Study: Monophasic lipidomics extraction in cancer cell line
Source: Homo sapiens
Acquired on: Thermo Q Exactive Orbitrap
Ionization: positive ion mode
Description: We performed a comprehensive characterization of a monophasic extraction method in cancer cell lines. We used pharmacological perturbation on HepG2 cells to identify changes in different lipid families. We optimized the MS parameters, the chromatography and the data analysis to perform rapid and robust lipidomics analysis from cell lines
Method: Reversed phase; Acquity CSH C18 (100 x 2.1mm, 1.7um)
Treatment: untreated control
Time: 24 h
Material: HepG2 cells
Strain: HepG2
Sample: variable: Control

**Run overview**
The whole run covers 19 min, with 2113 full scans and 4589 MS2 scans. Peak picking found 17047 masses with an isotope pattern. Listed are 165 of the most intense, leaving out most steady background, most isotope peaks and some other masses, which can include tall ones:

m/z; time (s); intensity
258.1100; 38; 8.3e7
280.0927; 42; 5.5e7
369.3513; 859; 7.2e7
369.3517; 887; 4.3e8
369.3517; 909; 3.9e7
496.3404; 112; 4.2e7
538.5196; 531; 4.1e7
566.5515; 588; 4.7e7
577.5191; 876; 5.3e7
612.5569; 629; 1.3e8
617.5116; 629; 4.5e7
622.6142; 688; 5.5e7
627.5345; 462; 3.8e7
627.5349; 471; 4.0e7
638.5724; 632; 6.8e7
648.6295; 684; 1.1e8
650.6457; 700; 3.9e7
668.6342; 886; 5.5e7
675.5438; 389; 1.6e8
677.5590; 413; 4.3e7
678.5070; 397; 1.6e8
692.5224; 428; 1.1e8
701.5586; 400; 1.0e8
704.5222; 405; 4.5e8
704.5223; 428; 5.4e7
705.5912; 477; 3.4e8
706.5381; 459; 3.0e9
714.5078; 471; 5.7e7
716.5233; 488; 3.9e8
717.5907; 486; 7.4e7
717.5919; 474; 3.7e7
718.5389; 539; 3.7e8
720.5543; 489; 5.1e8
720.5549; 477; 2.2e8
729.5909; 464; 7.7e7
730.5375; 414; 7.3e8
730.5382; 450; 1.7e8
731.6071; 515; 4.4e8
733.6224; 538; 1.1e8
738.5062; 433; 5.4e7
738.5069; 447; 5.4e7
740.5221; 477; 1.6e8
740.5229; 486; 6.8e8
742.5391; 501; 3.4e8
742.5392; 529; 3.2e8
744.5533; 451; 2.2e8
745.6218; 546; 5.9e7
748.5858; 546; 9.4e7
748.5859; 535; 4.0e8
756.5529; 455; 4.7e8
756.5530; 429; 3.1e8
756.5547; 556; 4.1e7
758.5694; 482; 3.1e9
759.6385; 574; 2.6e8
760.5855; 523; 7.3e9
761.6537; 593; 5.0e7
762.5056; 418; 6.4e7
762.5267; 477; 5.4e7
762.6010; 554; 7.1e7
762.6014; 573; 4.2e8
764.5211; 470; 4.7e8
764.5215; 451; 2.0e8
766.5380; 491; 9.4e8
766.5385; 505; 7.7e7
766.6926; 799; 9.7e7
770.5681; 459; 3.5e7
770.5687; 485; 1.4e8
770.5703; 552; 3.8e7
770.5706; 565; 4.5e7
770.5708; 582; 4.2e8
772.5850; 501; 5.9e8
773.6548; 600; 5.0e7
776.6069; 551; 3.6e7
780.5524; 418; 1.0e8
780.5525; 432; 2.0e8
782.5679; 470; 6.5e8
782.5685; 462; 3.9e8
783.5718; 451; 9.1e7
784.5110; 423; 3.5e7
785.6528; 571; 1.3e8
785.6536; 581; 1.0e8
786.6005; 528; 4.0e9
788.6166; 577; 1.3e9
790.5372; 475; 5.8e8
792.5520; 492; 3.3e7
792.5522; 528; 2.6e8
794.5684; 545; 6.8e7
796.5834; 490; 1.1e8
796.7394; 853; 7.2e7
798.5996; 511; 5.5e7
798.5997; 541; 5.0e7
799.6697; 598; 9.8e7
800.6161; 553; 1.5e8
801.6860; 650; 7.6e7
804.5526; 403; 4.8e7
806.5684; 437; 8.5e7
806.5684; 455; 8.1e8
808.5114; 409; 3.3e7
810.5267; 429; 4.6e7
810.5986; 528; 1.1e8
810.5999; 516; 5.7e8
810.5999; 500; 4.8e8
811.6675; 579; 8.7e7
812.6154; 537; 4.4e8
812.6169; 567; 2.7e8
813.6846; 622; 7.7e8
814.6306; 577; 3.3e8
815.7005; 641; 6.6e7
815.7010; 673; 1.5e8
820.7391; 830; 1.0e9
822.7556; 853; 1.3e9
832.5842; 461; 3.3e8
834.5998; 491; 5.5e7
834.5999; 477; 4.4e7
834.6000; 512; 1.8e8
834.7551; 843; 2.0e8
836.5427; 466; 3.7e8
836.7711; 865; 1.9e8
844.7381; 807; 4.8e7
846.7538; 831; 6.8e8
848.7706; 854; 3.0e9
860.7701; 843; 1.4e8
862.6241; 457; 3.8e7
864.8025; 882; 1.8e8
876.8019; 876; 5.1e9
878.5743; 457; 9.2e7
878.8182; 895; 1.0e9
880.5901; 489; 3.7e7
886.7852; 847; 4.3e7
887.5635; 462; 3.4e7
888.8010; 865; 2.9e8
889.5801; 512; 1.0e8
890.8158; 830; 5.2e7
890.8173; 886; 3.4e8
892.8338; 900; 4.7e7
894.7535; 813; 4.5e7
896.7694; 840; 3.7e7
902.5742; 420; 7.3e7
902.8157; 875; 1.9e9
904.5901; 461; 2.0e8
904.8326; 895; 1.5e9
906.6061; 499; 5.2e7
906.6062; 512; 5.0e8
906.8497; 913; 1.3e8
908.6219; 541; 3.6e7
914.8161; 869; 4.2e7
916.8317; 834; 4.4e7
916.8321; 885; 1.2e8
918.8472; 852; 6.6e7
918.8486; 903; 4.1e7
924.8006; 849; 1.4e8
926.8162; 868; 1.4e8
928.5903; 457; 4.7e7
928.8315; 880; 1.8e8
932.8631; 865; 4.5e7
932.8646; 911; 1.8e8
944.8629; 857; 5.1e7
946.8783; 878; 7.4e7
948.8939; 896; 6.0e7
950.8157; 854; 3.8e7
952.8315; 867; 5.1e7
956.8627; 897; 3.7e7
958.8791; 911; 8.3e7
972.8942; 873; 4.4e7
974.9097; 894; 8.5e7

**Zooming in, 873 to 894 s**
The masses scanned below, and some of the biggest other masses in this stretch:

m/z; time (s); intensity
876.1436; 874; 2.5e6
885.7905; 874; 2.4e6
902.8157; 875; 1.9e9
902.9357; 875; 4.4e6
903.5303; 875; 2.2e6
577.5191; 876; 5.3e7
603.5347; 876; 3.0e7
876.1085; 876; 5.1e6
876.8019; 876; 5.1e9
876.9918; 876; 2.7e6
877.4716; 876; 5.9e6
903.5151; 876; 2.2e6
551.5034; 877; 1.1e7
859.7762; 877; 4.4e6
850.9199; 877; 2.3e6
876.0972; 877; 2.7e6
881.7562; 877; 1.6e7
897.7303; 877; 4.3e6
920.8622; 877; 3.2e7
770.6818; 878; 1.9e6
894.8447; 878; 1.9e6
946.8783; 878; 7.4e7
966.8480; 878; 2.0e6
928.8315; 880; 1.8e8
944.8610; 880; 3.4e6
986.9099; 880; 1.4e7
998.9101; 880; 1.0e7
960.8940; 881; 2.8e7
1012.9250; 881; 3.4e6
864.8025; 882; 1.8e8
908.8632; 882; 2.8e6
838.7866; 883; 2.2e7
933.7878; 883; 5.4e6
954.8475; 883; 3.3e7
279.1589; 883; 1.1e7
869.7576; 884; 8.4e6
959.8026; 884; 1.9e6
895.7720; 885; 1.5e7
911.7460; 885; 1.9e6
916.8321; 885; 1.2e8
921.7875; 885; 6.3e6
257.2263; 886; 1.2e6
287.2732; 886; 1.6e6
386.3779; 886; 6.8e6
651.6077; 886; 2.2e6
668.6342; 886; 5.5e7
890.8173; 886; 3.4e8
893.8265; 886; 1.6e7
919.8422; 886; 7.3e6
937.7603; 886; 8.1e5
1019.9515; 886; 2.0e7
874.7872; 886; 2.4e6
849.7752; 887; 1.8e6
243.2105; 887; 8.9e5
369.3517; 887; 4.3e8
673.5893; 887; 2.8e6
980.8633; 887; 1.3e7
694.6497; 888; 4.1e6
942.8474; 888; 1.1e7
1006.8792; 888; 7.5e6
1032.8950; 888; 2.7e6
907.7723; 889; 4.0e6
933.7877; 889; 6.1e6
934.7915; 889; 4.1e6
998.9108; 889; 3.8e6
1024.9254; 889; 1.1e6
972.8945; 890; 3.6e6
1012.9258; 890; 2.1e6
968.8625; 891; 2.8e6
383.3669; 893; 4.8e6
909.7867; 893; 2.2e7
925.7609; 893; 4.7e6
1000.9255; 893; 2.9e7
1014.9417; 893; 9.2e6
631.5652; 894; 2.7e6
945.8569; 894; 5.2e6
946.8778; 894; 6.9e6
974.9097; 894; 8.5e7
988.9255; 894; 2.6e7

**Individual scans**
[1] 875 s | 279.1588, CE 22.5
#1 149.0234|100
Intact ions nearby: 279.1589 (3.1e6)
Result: Ion C16H23O4+, likely [M+H]+ of C16H22O4; structure open. Class: Benzene and substituted derivatives.
Peaks: 149.0234: C8H5O3+
Candidates for C16H22O4 [M+H]+, with the chance of each: 0.44 Dibutyl phthalate, CCCCOC(=O)c1ccccc1C(=O)OCCCC; 0.09 Diisobutyl phthalate, CC(C)COC(=O)c1ccccc1C(=O)OCC(C)C; 0.06 Butyl isobutyl phthalate, CCCCOC(=O)c1ccccc1C(=O)OCC(C)C; 0.06 Octyl hydrogen phthalate, CCCCCCCCOC(=O)c1ccccc1C(=O)O; 0.35 none of these

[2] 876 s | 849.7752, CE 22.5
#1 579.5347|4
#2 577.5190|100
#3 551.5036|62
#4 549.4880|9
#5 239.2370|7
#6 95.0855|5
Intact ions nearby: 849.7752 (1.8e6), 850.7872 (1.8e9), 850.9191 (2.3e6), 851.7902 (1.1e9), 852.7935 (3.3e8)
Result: Ion formula probably C53H102NO6+. The spectrum may be mixed.

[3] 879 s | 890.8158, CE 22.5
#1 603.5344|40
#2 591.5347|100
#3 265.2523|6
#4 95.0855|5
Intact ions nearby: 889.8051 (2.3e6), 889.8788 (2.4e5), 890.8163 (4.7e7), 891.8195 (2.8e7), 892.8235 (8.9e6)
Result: triacylglycerol; TG 53:2; C56H104O6; [M+NH4]+.
Peaks: 603.5344: C39H71O4+; 591.5347: C38H71O4+; 265.2523: C18H33O+; 95.0855: C7H11+

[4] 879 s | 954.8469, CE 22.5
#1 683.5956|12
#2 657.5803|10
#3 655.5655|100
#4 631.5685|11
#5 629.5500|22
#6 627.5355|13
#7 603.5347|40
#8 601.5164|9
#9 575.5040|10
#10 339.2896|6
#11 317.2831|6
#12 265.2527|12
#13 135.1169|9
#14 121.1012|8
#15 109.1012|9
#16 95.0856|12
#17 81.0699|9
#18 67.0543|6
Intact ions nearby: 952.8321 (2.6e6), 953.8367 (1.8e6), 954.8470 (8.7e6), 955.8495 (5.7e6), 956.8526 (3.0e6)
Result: Lipid: TG 58:5 (C61H108O6, [M+NH4]+). Only the total of carbons and double bonds is known.
Peaks: 683.5956: C45H79O4+; 657.5803: C43H77O4+; 655.5655: C43H75O4+; 631.5685: C41H75O4+; 629.5500: C41H73O4+; 627.5355: C41H71O4+; 603.5347: C39H71O4+; 601.5164: C39H69O4+; 575.5040: C37H67O4+; 339.2896: C21H39O3+; 317.2831: C22H37O+; 265.2527: C18H33O+; 135.1169: C10H15+; 121.1012: C9H13+; 109.1012: C8H13+; 95.0856: C7H11+; 81.0699: C6H9+; 67.0543: C5H7+

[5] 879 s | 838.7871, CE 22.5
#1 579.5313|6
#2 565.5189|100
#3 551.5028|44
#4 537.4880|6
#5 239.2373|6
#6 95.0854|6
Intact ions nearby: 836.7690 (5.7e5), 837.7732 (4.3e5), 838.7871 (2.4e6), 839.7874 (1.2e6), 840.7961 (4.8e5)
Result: [M+NH4]+ of TG 49:0, C52H100O6 (rule-based lipid annotation).
Peaks: 579.5313: C37H71O4+; 565.5189: C36H69O4+; 551.5028: C35H67O4+; 537.4880: C34H65O4+; 239.2373: C16H31O+; 95.0854: C7H11+

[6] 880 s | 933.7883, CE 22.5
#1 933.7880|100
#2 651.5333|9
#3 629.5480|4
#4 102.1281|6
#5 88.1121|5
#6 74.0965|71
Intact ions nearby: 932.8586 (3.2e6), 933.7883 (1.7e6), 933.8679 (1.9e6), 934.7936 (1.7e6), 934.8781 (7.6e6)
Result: Ion formula C59H106NaO6+; adduct and structure open. This scan alone may not settle the call. The spectrum may be mixed.

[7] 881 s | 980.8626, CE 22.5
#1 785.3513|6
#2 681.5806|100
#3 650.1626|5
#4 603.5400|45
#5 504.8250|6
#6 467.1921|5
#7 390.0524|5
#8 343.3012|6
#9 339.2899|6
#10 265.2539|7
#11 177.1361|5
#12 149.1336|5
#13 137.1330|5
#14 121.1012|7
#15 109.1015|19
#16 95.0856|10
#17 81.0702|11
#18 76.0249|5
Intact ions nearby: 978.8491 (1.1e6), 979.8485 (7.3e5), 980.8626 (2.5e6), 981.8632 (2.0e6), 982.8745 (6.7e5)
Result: Ion formula C63H114NO6+; adduct and structure open.
Peaks: 681.5806: C45H77O4+; 343.3012: C24H39O+; 339.2899: C21H39O3+; 265.2539: C18H33O+; 137.1330: C10H17+; 121.1012: C9H13+; 109.1015: C8H13+; 95.0856: C7H11+; 81.0702: C6H9+

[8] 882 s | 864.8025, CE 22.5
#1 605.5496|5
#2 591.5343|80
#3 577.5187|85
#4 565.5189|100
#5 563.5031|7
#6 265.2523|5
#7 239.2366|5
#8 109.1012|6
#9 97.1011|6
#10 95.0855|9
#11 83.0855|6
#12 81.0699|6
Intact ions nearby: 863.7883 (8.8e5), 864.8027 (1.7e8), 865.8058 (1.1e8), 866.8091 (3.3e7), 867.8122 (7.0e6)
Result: Lipid: TG 51:1 (C54H102O6, [M+NH4]+).
Peaks: 605.5496: C39H73O4+; 591.5343: C38H71O4+; 577.5187: C37H69O4+; 565.5189: C36H69O4+; 563.5031: C36H67O4+; 265.2523: C18H33O+; 239.2366: C16H31O+; 109.1012: C8H13+; 97.1011: C7H13+; 95.0855: C7H11+; 83.0855: C6H11+; 81.0699: C6H9+

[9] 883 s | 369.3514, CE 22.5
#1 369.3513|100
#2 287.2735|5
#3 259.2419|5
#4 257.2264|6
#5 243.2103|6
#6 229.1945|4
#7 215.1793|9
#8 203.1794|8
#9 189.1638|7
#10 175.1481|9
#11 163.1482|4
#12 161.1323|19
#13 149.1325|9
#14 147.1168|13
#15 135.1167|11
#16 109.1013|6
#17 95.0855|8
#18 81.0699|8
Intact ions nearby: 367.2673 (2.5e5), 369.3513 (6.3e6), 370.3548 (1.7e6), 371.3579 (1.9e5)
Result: Ion formula C27H45+; adduct and structure open. Class: Steroids and steroid derivatives.
Peaks: 369.3513: precursor; 287.2735: C21H35+ (C6H10 lost); 259.2419: C19H31+; 257.2264: C19H29+; 243.2103: C18H27+; 229.1945: C17H25+; 215.1793: C16H23+; 203.1794: C15H23+; 189.1638: C14H21+; 175.1481: C13H19+; 163.1482: C12H19+; 161.1323: C12H17+; 149.1325: C11H17+; 147.1168: C11H15+; 135.1167: C10H15+; 109.1013: C8H13+; 95.0855: C7H11+; 81.0699: C6H9+

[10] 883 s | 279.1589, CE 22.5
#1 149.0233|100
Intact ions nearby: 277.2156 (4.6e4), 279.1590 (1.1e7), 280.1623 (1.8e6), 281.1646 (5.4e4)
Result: Ion C16H23O4+, likely [M+H]+ of C16H22O4; structure open.
Peaks: 149.0233: C8H5O3+
Candidates for C16H22O4 [M+H]+, with the chance of each: 0.44 Dibutyl phthalate, CCCCOC(=O)c1ccccc1C(=O)OCCCC; 0.09 Diisobutyl phthalate, CC(C)COC(=O)c1ccccc1C(=O)OCC(C)C; 0.06 Butyl isobutyl phthalate, CCCCOC(=O)c1ccccc1C(=O)OCC(C)C; 0.05 Octyl hydrogen phthalate, CCCCCCCCOC(=O)c1ccccc1C(=O)O; 0.36 none of these

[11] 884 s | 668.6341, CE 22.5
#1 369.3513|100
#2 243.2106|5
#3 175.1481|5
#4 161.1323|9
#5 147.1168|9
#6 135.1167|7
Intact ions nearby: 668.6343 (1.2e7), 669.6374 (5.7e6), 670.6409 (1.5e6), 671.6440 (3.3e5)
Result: Fragments are those of a cholesteryl ester. Mass fits CE 18:1, C45H78O2, as [M+NH4]+.
Peaks: 369.3513: C27H45+; 243.2106: C18H27+; 175.1481: C13H19+; 161.1323: C12H17+; 147.1168: C11H15+; 135.1167: C10H15+

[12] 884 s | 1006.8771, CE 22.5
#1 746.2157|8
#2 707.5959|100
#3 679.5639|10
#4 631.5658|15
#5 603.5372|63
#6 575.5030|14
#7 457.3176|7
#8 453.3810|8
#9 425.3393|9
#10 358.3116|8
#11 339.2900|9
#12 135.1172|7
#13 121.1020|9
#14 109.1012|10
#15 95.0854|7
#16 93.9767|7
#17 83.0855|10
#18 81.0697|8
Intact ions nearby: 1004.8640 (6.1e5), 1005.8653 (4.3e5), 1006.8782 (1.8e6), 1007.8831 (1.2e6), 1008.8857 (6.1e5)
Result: Ion formula C65H116NO6+; adduct and structure open. Class: Glycerolipids.
Peaks: 707.5959: C47H79O4+; 679.5639: C45H75O4+; 631.5658: C41H75O4+; 575.5030: C37H67O4+; 425.3393: C29H45O2+; 358.3116: C24H40NO+; 339.2900: C21H39O3+; 135.1172: C10H15+; 121.1020: C9H13+; 109.1012: C8H13+; 95.0854: C7H11+; 83.0855: C6H11+; 81.0697: C6H9+

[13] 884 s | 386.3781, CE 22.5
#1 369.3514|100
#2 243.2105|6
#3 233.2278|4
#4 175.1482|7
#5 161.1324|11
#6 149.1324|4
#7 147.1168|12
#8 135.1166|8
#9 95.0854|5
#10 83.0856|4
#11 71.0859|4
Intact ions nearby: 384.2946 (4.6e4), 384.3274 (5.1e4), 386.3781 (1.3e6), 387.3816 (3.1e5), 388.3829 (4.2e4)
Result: Ion formula C27H48N+; adduct and structure open.
Peaks: 369.3514: C27H45+ (NH3 lost); 243.2105: C18H27+; 233.2278: C17H29+; 175.1482: C13H19+; 161.1324: C12H17+; 149.1324: C11H17+; 147.1168: C11H15+; 135.1166: C10H15+; 95.0854: C7H11+; 83.0856: C6H11+; 71.0859: C5H11+

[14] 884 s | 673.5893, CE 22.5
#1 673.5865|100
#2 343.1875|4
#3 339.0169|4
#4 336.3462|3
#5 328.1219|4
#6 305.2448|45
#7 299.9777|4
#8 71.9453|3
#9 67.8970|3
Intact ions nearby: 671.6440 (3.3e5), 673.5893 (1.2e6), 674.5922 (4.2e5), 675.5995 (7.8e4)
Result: Lipid CE 18:1 (C45H78O2, [M+Na]+); chains and positions are not fixed. Another ion of the same compound would help confirm this.
Peaks: 673.5865: precursor; 305.2448: C18H34NaO2+

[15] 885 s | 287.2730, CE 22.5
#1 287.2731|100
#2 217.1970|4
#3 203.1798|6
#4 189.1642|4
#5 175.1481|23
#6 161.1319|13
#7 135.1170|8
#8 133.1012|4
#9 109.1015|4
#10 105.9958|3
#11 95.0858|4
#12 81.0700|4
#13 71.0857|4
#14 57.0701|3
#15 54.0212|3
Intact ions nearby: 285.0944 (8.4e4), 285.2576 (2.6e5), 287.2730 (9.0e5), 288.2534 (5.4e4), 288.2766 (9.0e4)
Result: Comes out with scan 9, which has this ion among its fragments, so it may be a piece formed before the scan. Going by this scan only: Ion formula C21H35+; adduct and structure open.
Peaks: 287.2731: precursor; 203.1798: C15H23+ (C6H12 lost); 189.1642: C14H21+ (C7H14 lost); 175.1481: C13H19+; 161.1319: C12H17+; 135.1170: C10H15+; 133.1012: C10H13+; 109.1015: C8H13+; 95.0858: C7H11+; 81.0700: C6H9+; 71.0857: C5H11+; 57.0701: C4H9+

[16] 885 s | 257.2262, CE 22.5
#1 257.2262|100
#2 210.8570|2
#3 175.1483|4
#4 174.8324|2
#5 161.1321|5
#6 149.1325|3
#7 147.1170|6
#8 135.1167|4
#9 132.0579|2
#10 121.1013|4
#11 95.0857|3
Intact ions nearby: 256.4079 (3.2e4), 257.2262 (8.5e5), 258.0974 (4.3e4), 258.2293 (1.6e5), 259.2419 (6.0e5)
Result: Elutes with scan 9, whose fragments include this mass, so it may be a piece broken off in the ion source. From this scan alone: Ion formula C19H29+; adduct and structure open.
Peaks: 257.2262: precursor; 175.1483: C13H19+ (C6H10 lost); 161.1321: C12H17+ (C7H12 lost); 149.1325: C11H17+; 147.1170: C11H15+; 135.1167: C10H15+; 121.1013: C9H13+; 95.0857: C7H11+

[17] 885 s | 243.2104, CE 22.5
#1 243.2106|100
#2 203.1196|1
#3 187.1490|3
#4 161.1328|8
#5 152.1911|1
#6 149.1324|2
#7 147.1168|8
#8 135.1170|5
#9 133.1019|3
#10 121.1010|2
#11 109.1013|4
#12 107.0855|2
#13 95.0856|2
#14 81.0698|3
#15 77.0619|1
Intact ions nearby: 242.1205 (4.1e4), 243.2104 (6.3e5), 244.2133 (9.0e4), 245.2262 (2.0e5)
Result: Appears at about the same time as scan 9, which has this ion among its fragments, so it may be a piece formed before the scan. From this scan alone: Ion formula C18H27+; adduct and structure open.
Peaks: 243.2106: precursor; 187.1490: C14H19+ (C4H8 lost); 161.1328: C12H17+ (C6H10 lost); 149.1324: C11H17+ (C7H10 lost); 147.1168: C11H15+ (C7H12 lost); 135.1170: C10H15+; 133.1019: C10H13+; 121.1010: C9H13+; 109.1013: C8H13+; 107.0855: C8H11+; 95.0856: C7H11+; 81.0698: C6H9+

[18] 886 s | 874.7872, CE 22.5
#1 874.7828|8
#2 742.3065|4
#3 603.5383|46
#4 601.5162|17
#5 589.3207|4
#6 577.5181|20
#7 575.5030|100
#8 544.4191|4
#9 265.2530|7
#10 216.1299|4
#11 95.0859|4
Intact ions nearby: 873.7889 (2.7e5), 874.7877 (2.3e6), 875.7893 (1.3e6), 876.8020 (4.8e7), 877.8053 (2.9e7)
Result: Lipid: TG 52:3 (C55H100O6, [M+NH4]+).
Peaks: 874.7828: precursor; 603.5383: C39H71O4+; 601.5162: C39H69O4+; 577.5181: C37H69O4+; 575.5030: C37H67O4+; 265.2530: C18H33O+; 95.0859: C7H11+

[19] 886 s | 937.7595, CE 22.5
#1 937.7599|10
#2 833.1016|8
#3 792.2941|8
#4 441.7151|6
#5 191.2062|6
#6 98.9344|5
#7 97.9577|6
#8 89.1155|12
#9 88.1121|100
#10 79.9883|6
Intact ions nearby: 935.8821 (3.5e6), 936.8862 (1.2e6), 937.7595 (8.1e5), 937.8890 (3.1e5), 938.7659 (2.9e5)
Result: Ion formula probably C58H106KO6+. Another ion of the same compound would help confirm this. Much of the strong signal is not assigned to this ion.

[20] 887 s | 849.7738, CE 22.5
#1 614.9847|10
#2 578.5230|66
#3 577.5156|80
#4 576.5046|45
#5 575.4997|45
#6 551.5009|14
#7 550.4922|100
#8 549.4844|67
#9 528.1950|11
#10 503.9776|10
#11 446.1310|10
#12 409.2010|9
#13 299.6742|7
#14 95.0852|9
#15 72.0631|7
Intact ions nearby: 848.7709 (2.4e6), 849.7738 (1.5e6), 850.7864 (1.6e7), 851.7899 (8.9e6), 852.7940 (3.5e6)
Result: Ion formula probably C53H102NO6+.

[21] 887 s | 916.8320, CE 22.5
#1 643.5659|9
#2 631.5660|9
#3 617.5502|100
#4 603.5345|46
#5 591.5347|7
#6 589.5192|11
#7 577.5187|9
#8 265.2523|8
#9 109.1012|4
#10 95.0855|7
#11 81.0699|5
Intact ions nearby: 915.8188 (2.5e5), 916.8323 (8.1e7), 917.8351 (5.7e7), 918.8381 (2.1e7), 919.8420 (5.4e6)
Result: Elutes with scan 19, and together they fit one molecule, C58H106O6, as [M+K]+ there and [M+NH4]+ here. Lipid: TG 55:3 (C58H106O6, [M+NH4]+). Sum composition; the individual chains are not resolved.
Peaks: 643.5659: C42H75O4+; 631.5660: C41H75O4+; 617.5502: C40H73O4+; 603.5345: C39H71O4+; 591.5347: C38H71O4+; 589.5192: C38H69O4+; 577.5187: C37H69O4+; 265.2523: C18H33O+; 109.1012: C8H13+; 95.0855: C7H11+; 81.0699: C6H9+

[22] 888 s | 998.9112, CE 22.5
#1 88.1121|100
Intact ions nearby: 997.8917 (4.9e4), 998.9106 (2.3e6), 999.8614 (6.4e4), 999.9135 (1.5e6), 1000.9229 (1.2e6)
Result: Ion formula probably C64H120NO6+.

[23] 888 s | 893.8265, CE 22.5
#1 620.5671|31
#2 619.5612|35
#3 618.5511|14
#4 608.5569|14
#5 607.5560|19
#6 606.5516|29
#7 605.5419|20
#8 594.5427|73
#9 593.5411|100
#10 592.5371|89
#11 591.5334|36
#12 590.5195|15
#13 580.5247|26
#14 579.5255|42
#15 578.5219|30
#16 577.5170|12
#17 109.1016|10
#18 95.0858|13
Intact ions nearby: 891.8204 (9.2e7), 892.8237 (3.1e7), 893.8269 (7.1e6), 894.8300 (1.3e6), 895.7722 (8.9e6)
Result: Ion formula C55H109N2O6+; adduct and structure open. Another ion of the same compound would help confirm this.
Peaks: 619.5612: C35H75N2O6+; 594.5427: C37H72NO4+; 109.1016: C8H13+; 95.0858: C7H11+

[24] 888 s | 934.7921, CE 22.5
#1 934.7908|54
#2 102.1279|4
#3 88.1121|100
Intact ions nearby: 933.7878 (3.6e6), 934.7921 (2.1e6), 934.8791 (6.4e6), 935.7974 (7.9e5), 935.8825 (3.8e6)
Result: Ion formula C59H106NaO6+; adduct and structure open. The selected precursor is its M+1 isotope peak. The spectrum may be mixed.

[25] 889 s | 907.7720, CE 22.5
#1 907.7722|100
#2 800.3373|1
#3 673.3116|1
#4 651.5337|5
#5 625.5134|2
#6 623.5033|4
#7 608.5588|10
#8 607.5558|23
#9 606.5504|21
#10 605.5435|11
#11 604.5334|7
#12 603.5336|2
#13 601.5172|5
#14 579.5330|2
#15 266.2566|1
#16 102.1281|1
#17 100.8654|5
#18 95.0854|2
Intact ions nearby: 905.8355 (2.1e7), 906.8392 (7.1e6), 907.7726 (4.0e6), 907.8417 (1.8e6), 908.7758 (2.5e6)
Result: Ion formula C57H104NaO6+; adduct and structure open.

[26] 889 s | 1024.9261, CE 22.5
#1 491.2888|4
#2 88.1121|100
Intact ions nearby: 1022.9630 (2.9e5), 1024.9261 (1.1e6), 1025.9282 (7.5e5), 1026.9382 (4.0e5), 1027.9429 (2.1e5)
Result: Ion formula probably C66H122NO6+.

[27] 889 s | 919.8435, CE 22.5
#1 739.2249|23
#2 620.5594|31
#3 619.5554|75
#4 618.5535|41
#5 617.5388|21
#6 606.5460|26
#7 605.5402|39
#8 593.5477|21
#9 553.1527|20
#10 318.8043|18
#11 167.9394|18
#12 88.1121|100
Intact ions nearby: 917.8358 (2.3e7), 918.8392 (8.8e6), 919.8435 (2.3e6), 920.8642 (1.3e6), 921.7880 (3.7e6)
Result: Ion formula C57H111N2O6+; adduct and structure open. Another ion of the same compound would help confirm this.
Peaks: 619.5554: C39H73NO4+•; 617.5388: C39H71NO4+•; 606.5460: C38H72NO4+; 605.5402: C38H71NO4+•; 593.5477: C38H73O4+; 88.1121: C5H14N+

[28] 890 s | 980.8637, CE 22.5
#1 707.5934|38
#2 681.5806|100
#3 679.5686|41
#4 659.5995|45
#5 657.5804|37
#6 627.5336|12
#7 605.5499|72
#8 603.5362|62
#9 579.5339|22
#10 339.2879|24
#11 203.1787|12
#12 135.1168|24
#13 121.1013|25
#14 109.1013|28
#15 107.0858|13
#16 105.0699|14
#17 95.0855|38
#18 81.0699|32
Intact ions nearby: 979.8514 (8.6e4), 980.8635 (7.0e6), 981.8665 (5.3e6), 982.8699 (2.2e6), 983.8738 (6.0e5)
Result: [M+NH4]+ of TG 60:6, C63H110O6 (rule-based lipid annotation).
Peaks: 707.5934: C47H79O4+; 681.5806: C45H77O4+; 679.5686: C45H75O4+; 659.5995: C43H79O4+; 657.5804: C43H77O4+; 627.5336: C41H71O4+; 605.5499: C39H73O4+; 603.5362: C39H71O4+; 579.5339: C37H71O4+; 339.2879: C21H39O3+; 203.1787: C15H23+; 135.1168: C10H15+; 121.1013: C9H13+; 109.1013: C8H13+; 107.0858: C8H11+; 105.0699: C8H9+; 95.0855: C7H11+; 81.0699: C6H9+

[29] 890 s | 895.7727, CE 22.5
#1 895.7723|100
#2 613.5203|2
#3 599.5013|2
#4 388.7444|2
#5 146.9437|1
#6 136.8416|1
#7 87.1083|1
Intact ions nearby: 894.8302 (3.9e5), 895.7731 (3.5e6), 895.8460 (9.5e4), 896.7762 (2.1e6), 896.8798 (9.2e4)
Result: Comes out with scan 3, and together they fit one molecule, C56H104O6, as [M+NH4]+ there and [M+Na]+ here. So this ion is probably C56H104NaO6+.

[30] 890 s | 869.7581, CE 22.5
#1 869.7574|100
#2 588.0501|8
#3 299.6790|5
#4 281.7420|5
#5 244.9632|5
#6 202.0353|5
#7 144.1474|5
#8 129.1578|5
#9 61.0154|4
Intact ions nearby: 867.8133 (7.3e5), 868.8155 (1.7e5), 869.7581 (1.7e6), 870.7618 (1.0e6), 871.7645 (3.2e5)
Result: Appears at about the same time as scan 8, and the two masses fit one molecule, C54H102O6, as [M+NH4]+ there and [M+Na]+ here. That would make the ion C54H102NaO6+.

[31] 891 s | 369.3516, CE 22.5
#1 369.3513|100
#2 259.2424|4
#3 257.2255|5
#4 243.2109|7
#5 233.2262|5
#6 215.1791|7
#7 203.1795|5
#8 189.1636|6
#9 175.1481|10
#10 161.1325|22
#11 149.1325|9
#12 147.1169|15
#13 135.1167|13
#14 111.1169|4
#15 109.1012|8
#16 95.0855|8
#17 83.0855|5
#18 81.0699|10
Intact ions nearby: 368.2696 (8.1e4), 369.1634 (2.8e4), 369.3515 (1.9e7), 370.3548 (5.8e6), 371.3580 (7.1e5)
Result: Ion formula C27H45+; adduct and structure open. Class: Steroids and steroid derivatives. Possibly formed in the source.
Peaks: 369.3513: precursor; 259.2424: C19H31+; 257.2255: C19H29+; 243.2109: C18H27+; 233.2262: C17H29+; 215.1791: C16H23+; 203.1795: C15H23+; 189.1636: C14H21+; 175.1481: C13H19+; 161.1325: C12H17+; 149.1325: C11H17+; 147.1169: C11H15+; 135.1167: C10H15+; 111.1169: C8H15+; 109.1012: C8H13+; 95.0855: C7H11+; 83.0855: C6H11+; 81.0699: C6H9+

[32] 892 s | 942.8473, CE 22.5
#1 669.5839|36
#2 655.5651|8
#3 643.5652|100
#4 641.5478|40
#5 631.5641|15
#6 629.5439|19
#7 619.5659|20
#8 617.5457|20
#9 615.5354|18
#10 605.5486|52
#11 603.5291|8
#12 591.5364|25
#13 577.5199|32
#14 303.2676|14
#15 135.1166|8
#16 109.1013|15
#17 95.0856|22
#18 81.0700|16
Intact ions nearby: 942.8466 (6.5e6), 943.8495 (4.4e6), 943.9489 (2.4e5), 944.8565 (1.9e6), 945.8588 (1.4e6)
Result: [M+NH4]+ of TG 57:4, C60H108O6 (rule-based lipid annotation).
Peaks: 669.5839: C44H77O4+; 655.5651: C43H75O4+; 643.5652: C42H75O4+; 641.5478: C42H73O4+; 631.5641: C41H75O4+; 619.5659: C40H75O4+; 615.5354: C40H71O4+; 605.5486: C39H73O4+; 591.5364: C38H71O4+; 577.5199: C37H69O4+; 303.2676: C21H35O+; 135.1166: C10H15+; 109.1013: C8H13+; 95.0856: C7H11+; 81.0700: C6H9+

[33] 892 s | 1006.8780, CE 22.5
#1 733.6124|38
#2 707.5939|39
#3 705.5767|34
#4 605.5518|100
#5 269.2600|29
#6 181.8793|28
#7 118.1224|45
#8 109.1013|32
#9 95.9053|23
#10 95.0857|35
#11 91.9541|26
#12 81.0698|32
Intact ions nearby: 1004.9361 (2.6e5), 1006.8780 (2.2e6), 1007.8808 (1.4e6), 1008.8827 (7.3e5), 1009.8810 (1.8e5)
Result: Ion formula C65H116NO6+; adduct and structure open.
Peaks: 733.6124: C49H81O4+; 707.5939: C47H79O4+; 605.5518: C39H73O4+; 109.1013: C8H13+; 95.0857: C7H11+; 81.0698: C6H9+

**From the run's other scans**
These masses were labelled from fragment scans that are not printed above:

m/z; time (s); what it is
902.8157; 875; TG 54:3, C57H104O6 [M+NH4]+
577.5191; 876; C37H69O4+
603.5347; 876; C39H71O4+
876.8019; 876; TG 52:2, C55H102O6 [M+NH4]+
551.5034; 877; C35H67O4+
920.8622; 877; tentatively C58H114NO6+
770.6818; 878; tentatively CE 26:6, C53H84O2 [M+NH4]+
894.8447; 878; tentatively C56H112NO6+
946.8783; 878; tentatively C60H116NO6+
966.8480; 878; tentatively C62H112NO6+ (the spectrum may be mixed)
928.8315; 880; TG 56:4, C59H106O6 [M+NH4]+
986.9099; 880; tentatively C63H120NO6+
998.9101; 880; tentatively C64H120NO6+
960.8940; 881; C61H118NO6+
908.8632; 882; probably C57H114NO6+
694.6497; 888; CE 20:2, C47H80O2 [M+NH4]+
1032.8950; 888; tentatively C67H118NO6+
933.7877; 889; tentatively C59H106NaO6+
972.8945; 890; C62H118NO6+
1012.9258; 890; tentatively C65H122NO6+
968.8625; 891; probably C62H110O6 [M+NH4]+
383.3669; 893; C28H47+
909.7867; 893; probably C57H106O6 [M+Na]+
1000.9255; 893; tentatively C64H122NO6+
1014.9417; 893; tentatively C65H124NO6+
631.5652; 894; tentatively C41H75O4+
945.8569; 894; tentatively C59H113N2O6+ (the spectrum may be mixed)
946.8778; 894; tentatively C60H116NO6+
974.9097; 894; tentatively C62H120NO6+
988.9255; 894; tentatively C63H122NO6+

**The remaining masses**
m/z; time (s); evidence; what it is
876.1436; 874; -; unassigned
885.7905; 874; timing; probably [M+H]+ of the molecule that gives 902.8157 (TG 54:3)
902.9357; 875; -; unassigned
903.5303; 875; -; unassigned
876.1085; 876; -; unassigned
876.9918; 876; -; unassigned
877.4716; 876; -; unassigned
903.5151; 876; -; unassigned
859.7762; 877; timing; probably [M+H]+ of the molecule that gives 876.8019 (TG 52:2)
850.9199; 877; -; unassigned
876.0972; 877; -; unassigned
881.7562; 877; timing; probably [M+Na]+ of the molecule that gives 876.8019 (TG 52:2)
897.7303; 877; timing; probably [M+K]+ of the molecule that gives 876.8019 (TG 52:2)
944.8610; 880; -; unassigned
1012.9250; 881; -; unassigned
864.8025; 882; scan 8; TG 51:1, C54H102O6 [M+NH4]+
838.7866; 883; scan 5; TG 49:0, C52H100O6 [M+NH4]+
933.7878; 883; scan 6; probably C59H106NaO6+ (the spectrum may be mixed)
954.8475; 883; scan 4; TG 58:5, C61H108O6 [M+NH4]+
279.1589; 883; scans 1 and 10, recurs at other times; probably C16H22O4 [M+H]+ (perhaps background, or a peak's tail)
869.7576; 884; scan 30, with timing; probably [M+Na]+ of the molecule that gives 864.8025 (TG 51:1)
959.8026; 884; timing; probably [M+Na]+ of the molecule that gives 954.8475 (TG 58:5)
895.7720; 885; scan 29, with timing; probably [M+Na]+ of the molecule that gives 890.8173 (TG 53:2)
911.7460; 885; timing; probably [M+K]+ of the molecule that gives 890.8173 (TG 53:2)
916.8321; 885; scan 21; TG 55:3, C58H106O6 [M+NH4]+
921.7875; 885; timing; probably [M+Na]+ of the molecule that gives 916.8321 (TG 55:3)
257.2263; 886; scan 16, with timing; C19H29+, probably an in-source fragment of the molecule that gives 369.3517 (C27H45+)
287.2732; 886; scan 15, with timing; C21H35+, probably an in-source fragment of the molecule that gives 369.3517 (C27H45+)
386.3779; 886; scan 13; C27H48N+
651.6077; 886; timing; probably [M+H]+ of the molecule that gives 673.5893 (likely CE 18:1)
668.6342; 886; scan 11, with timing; probably [M+NH4]+ of the molecule that gives 673.5893 (likely CE 18:1)
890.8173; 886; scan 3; TG 53:2, C56H104O6 [M+NH4]+
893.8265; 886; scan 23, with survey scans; probably an isotope peak of 890.8173, and not the ion that its scan alone suggests
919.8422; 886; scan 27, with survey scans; probably an isotope peak of 916.8321, and not the ion that its scan alone suggests
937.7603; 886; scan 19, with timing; probably [M+K]+ of the molecule that gives 916.8321 (TG 55:3)
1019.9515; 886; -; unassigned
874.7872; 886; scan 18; TG 52:3, C55H100O6 [M+NH4]+
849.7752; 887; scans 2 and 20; perhaps an isotope peak of C53H102NO6+
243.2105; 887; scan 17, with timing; C18H27+, probably an in-source fragment of the molecule that gives 369.3517 (C27H45+)
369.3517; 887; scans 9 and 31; C27H45+
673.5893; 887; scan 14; likely CE 18:1, C45H78O2 [M+Na]+
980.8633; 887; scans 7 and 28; TG 60:6, C63H110O6 [M+NH4]+
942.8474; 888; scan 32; TG 57:4, C60H108O6 [M+NH4]+
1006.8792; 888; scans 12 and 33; C65H116NO6+
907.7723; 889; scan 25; probably C57H104NaO6+
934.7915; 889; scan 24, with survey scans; probably an isotope peak of 933.7877
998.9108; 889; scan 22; tentatively C64H120NO6+
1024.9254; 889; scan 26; tentatively C66H122NO6+
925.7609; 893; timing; probably [M+K]+ of the molecule that gives 909.7867 (C57H106O6)

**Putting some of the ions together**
- At 875 s, 2 masses probably come from one molecule, TG 54:3 (C57H104O6): 902.8157 [M+NH4]+ and 885.7905 [M+H]+.
- At 876 s, 4 masses probably come from one molecule, TG 52:2 (C55H102O6): 876.8019 [M+NH4]+, 859.7762 [M+H]+, 881.7562 [M+Na]+ and 897.7303 [M+K]+.
- At 882 s, 2 masses probably come from one molecule, TG 51:1 (C54H102O6): 864.8025 [M+NH4]+ and 869.7576 [M+Na]+.
- At 883 s, 2 masses probably come from one molecule, TG 58:5 (C61H108O6): 954.8475 [M+NH4]+ and 959.8026 [M+Na]+.
- At 885 s, 3 masses probably come from one molecule, TG 55:3 (C58H106O6): 916.8321 [M+NH4]+, 921.7875 [M+Na]+ and 937.7603 [M+K]+.
- At 886 s, 3 masses probably come from one molecule, TG 53:2 (C56H104O6): 890.8173 [M+NH4]+, 895.7720 [M+Na]+ and 911.7460 [M+K]+.
- At 887 s, 3 masses probably come from one molecule, likely CE 18:1 (C45H78O2): 673.5893 [M+Na]+, 651.6077 [M+H]+ and 668.6342 [M+NH4]+.
- At 893 s, 2 masses probably come from one molecule, C57H106O6: 909.7867 [M+Na]+ and 925.7609 [M+K]+.